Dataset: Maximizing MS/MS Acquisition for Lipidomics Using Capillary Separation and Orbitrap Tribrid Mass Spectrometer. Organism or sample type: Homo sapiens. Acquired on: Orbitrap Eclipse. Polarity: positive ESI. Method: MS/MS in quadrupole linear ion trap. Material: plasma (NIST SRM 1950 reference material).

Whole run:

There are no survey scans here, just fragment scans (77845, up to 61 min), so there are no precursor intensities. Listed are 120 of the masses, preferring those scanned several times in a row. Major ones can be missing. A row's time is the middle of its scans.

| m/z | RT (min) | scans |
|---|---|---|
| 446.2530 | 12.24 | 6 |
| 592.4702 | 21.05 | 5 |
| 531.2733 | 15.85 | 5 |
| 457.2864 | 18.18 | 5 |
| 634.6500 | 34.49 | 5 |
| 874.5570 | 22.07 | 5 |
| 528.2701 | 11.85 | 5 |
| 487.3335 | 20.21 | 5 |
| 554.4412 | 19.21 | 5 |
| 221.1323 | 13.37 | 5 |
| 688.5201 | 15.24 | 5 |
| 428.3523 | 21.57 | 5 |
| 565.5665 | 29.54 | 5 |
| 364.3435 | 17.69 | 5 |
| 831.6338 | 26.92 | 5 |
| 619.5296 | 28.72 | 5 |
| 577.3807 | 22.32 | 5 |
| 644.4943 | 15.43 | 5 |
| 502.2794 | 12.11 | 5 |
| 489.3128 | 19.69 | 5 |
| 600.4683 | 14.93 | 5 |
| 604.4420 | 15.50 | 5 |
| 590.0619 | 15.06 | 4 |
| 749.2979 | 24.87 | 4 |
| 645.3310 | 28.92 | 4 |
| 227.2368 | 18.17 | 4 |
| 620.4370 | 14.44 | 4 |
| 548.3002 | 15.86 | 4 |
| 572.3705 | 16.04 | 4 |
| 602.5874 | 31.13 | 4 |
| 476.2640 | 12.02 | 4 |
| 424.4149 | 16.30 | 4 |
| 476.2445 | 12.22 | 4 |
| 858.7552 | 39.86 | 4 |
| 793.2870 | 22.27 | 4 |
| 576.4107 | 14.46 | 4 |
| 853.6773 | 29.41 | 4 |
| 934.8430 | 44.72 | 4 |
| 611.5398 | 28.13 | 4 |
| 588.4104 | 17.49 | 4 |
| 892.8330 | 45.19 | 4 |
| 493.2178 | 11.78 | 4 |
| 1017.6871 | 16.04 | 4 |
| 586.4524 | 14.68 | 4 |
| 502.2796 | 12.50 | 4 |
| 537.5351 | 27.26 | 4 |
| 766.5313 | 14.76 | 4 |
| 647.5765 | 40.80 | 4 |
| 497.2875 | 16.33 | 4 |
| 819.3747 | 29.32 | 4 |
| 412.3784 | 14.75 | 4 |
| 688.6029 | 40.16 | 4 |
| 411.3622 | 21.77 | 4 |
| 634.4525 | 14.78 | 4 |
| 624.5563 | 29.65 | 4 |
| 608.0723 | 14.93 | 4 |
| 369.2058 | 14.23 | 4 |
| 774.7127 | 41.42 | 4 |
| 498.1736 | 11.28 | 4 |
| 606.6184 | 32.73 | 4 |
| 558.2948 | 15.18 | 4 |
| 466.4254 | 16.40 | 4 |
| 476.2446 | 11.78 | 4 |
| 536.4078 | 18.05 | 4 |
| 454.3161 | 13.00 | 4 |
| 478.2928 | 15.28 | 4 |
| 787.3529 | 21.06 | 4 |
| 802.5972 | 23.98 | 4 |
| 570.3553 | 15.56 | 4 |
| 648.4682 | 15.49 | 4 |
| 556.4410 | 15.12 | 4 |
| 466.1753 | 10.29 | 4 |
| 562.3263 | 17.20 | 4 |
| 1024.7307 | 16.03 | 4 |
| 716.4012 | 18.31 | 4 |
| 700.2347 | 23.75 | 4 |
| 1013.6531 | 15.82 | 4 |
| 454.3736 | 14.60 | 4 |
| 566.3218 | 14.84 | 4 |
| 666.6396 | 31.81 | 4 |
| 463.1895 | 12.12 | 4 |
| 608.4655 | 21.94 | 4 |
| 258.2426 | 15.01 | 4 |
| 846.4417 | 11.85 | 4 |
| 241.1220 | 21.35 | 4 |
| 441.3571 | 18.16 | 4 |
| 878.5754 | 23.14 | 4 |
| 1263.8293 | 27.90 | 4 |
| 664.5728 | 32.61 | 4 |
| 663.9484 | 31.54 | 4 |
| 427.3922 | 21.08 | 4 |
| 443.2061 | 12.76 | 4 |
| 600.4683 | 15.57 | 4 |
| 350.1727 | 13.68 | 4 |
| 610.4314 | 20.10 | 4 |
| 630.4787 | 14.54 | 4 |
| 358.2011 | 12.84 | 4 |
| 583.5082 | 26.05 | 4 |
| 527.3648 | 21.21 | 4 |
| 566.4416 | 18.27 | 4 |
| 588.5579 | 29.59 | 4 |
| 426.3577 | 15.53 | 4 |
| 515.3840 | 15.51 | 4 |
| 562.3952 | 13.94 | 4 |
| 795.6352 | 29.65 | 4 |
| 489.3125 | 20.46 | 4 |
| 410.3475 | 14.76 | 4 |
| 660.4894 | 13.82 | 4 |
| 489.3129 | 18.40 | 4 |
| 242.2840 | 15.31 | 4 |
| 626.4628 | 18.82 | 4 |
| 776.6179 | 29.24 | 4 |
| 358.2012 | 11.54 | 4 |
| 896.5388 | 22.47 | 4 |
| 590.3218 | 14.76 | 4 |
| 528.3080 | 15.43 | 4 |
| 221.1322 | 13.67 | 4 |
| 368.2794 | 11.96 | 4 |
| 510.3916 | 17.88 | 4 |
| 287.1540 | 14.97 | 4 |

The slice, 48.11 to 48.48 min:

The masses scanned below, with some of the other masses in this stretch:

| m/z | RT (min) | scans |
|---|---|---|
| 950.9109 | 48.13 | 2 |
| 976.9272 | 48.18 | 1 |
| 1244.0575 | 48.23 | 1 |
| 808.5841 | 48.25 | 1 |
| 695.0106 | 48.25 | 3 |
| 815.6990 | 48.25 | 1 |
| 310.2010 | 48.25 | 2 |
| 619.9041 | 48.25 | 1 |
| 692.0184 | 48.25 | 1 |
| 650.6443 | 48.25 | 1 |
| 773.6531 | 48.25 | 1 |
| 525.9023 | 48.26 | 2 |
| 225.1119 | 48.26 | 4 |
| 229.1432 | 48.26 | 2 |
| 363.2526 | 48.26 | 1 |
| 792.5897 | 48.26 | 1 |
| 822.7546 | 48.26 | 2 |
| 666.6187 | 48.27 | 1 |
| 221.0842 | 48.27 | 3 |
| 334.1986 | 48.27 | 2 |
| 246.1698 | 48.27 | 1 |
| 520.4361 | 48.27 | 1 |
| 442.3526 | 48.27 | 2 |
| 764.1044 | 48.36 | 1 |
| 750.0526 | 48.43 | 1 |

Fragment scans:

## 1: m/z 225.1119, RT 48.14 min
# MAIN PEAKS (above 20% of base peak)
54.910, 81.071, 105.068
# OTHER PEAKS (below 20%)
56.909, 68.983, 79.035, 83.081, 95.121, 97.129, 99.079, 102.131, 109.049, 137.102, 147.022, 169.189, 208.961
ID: The ion is C12H17O4+. A better scan would help confirm this.

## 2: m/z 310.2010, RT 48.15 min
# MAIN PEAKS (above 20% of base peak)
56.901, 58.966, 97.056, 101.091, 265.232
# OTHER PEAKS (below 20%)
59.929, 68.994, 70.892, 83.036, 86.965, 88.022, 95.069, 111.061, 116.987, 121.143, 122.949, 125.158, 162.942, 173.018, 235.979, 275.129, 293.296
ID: Ion formula probably C17H28NO4+. Some main peaks are unassigned, so the spectrum may be mixed.

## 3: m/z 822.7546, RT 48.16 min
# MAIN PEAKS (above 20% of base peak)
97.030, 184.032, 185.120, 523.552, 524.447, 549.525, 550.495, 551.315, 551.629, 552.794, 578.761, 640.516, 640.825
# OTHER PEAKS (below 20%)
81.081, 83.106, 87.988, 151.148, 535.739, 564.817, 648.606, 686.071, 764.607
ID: Ion formula probably C51H100NO6+.

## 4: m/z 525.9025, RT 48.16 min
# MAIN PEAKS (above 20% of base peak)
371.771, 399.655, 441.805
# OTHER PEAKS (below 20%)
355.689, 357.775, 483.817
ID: Likely inorganic or metal-containing ion. Estimated probability 0.65.

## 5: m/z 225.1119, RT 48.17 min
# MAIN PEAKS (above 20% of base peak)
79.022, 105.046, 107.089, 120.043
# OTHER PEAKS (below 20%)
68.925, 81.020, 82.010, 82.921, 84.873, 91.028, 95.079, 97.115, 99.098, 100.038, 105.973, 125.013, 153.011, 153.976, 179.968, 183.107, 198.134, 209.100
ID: The ion is C12H17O4+. A better scan would help confirm this. Some main peaks are unassigned, so the spectrum may be mixed.

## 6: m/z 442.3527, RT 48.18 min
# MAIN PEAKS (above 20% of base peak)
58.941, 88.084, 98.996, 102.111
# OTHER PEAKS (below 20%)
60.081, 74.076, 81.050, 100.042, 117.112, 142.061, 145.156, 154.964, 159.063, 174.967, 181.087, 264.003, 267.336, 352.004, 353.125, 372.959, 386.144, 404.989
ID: Unknown.

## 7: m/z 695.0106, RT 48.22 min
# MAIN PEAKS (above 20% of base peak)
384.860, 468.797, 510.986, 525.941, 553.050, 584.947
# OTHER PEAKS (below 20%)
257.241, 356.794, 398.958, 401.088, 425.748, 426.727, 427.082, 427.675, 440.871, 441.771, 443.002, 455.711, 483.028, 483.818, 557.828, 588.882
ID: Likely inorganic or metal-containing ion. Estimated probability 0.65.

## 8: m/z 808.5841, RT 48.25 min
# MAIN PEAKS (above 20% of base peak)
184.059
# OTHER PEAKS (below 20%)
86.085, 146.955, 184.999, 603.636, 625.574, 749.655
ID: Ion formula probably C46H83NO8P+. A better scan would help confirm this. Estimated probability 0.73.
Peak formulas, by exact mass:
- 184.059 C8H10NO4+
- 625.574 C39H77O5+

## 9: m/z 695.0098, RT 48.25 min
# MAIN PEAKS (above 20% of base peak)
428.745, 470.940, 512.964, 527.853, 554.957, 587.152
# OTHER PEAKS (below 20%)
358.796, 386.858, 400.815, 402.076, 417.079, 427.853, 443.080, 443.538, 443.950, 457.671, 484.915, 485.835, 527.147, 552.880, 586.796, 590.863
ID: Likely inorganic or metal-containing ion. Estimated probability 0.65.

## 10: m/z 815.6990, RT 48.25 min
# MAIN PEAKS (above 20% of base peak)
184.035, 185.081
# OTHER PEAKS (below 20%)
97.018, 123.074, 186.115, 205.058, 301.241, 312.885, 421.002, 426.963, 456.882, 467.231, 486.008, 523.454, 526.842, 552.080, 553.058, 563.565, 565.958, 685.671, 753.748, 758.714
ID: Ion formula probably C47H96N2O6P+.

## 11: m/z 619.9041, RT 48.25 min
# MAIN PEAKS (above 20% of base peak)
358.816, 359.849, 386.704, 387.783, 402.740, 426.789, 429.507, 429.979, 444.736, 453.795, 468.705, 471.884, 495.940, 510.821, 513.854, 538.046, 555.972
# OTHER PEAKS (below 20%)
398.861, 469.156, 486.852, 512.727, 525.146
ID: Likely inorganic or metal-containing ion. Estimated probability 0.65.

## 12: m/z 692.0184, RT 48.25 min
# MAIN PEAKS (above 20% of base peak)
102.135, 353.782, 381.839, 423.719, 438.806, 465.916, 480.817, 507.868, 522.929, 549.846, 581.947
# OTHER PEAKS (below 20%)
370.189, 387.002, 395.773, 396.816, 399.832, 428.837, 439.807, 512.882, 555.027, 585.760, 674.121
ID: Likely inorganic or metal-containing ion. Estimated probability 0.65.

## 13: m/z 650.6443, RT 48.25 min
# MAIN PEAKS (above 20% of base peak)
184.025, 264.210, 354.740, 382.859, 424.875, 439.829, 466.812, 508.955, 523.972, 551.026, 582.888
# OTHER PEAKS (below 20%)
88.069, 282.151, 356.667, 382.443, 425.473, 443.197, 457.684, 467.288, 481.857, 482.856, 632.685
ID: Likely inorganic or metal-containing ion. Estimated probability 0.65.

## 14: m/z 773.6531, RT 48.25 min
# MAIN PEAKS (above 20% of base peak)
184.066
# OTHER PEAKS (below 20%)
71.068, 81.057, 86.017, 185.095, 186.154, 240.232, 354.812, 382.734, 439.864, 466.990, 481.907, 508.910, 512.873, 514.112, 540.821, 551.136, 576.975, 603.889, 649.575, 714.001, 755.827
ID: Ion formula probably C44H90N2O6P+.

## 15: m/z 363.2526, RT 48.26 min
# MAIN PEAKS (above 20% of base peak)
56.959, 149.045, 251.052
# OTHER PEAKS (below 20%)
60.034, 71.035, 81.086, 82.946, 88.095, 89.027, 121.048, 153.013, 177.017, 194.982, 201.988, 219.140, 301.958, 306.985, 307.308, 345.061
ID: The ion is C22H35O4+. A better scan would help confirm this. Some main peaks are unassigned, so the spectrum may be mixed.

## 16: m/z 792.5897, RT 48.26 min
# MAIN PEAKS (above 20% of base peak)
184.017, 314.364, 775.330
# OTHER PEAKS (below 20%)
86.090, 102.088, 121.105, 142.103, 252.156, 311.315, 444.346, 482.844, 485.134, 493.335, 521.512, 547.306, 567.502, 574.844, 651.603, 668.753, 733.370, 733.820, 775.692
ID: Ion formula probably C46H83NO7P+. A better scan would help confirm this.

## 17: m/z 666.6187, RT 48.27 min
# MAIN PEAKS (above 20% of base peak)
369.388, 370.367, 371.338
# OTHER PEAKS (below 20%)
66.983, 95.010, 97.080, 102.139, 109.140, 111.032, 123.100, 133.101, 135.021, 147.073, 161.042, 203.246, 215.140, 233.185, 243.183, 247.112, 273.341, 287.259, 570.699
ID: The ion is C45H80NO2+. A better scan would help confirm this. Some main peaks are unassigned, so the spectrum may be mixed.

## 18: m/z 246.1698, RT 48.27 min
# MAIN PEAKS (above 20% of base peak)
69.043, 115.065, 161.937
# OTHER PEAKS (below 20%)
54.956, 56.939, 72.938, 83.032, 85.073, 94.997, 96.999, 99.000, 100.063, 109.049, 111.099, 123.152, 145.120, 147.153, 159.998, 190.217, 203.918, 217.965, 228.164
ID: Ion formula probably C12H24NO4+. A better scan would help confirm this. Some main peaks are unassigned, so the spectrum may be mixed.

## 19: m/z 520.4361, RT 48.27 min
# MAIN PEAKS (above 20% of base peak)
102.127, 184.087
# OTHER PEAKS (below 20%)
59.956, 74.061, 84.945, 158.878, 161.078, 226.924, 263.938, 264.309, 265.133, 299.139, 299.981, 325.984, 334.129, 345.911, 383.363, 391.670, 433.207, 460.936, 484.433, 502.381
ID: Ion formula probably C32H58NO4+. Estimated probability 0.78.
Peak formulas, by exact mass:
- 184.087 C13H12O+•

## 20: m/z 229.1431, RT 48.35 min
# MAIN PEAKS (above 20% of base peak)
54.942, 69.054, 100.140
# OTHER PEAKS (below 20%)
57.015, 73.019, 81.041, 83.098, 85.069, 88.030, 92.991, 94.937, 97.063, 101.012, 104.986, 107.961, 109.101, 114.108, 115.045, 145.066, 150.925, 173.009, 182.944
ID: Ion formula probably C12H21O4+. Another ion of the same compound would help confirm this.

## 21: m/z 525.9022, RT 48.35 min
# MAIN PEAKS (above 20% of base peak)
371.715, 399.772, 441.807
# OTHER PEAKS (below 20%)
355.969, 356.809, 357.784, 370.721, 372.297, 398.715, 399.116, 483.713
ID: Likely inorganic or metal-containing ion. Estimated probability 0.65.

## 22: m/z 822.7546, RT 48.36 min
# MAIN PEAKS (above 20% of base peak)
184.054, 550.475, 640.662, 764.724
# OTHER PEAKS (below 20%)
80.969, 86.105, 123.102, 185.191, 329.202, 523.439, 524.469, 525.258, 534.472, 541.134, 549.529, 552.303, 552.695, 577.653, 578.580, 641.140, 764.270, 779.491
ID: Ion formula probably C51H100NO6+. Some main peaks are unassigned, so the spectrum may be mixed.

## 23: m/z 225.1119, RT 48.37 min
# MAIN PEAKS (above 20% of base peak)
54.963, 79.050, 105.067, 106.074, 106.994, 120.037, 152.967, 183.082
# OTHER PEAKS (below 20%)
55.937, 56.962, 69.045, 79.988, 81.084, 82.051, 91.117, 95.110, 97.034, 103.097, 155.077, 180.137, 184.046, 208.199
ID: The ion is C12H17O4+. A better scan would help confirm this. Some main peaks are unassigned, so the spectrum may be mixed.

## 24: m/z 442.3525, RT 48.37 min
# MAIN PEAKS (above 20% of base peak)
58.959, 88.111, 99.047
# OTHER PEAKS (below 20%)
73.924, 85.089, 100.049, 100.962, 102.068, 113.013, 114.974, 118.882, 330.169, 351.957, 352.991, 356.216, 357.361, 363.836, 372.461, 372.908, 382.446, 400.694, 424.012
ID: Ion formula probably C25H48NO5+. Estimated probability 0.57.
Peak formulas, by exact mass:
- 88.111 C5H14N+

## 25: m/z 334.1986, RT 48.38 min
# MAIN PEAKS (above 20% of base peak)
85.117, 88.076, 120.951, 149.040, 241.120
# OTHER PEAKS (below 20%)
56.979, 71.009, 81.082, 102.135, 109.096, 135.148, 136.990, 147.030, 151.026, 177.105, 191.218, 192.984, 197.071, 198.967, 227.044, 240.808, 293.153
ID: No confident match or formula.

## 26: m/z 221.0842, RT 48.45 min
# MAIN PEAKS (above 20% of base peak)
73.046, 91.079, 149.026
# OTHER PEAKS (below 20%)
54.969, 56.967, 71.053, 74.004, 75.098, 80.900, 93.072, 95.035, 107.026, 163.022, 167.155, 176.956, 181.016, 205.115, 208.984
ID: Ion formula probably C9H17O4S+. Estimated probability 0.58.
Peak formulas, by exact mass:
- 149.026 C5H9O3S+ loss of C4H8O

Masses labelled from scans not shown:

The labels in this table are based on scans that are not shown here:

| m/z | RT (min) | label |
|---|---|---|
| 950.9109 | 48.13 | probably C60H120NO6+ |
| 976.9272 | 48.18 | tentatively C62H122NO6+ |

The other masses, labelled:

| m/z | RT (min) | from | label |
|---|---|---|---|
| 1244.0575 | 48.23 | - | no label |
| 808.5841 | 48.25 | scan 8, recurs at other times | tentatively C46H83NO8P+ (perhaps background, or a peak's tail) |
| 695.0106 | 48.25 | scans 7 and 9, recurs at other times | probably an inorganic or metal-containing ion (perhaps background, or a peak's tail) |
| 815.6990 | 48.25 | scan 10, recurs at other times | tentatively C47H96N2O6P+ (perhaps background, or a peak's tail) |
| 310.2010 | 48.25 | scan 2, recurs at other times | tentatively C17H28NO4+ (the spectrum may be mixed) (perhaps background, or a peak's tail) |
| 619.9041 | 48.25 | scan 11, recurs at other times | probably an inorganic or metal-containing ion (perhaps background, or a peak's tail) |
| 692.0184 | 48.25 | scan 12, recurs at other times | probably an inorganic or metal-containing ion (perhaps background, or a peak's tail) |
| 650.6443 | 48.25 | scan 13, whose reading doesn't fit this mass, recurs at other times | no label (perhaps background, or a peak's tail) |
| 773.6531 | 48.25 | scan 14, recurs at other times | tentatively C44H90N2O6P+ (perhaps background, or a peak's tail) |
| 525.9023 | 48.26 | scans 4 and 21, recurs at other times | probably an inorganic or metal-containing ion (perhaps background, or a peak's tail) |
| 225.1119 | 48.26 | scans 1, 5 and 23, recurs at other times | probably C12H17O4+ (perhaps background, or a peak's tail) |
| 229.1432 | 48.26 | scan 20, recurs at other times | tentatively C12H21O4+ (perhaps background, or a peak's tail) |
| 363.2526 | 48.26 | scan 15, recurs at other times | probably C22H35O4+ (the spectrum may be mixed) (perhaps background, or a peak's tail) |
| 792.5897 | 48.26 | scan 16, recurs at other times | tentatively C46H83NO7P+ (perhaps background, or a peak's tail) |
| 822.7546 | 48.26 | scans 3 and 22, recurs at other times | tentatively C51H100NO6+ (perhaps background, or a peak's tail) |
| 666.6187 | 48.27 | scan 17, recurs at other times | probably C45H80NO2+ (the spectrum may be mixed) (perhaps background, or a peak's tail) |
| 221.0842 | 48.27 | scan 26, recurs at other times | tentatively C9H17O4S+ (perhaps background, or a peak's tail) |
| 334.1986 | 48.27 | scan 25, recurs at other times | no label (perhaps background, or a peak's tail) |
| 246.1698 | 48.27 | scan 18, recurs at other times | tentatively C12H24NO4+ (the spectrum may be mixed) (perhaps background, or a peak's tail) |
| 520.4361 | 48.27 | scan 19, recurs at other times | tentatively C32H58NO4+ (perhaps background, or a peak's tail) |
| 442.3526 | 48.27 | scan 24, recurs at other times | tentatively C25H48NO5+ (perhaps background, or a peak's tail) |
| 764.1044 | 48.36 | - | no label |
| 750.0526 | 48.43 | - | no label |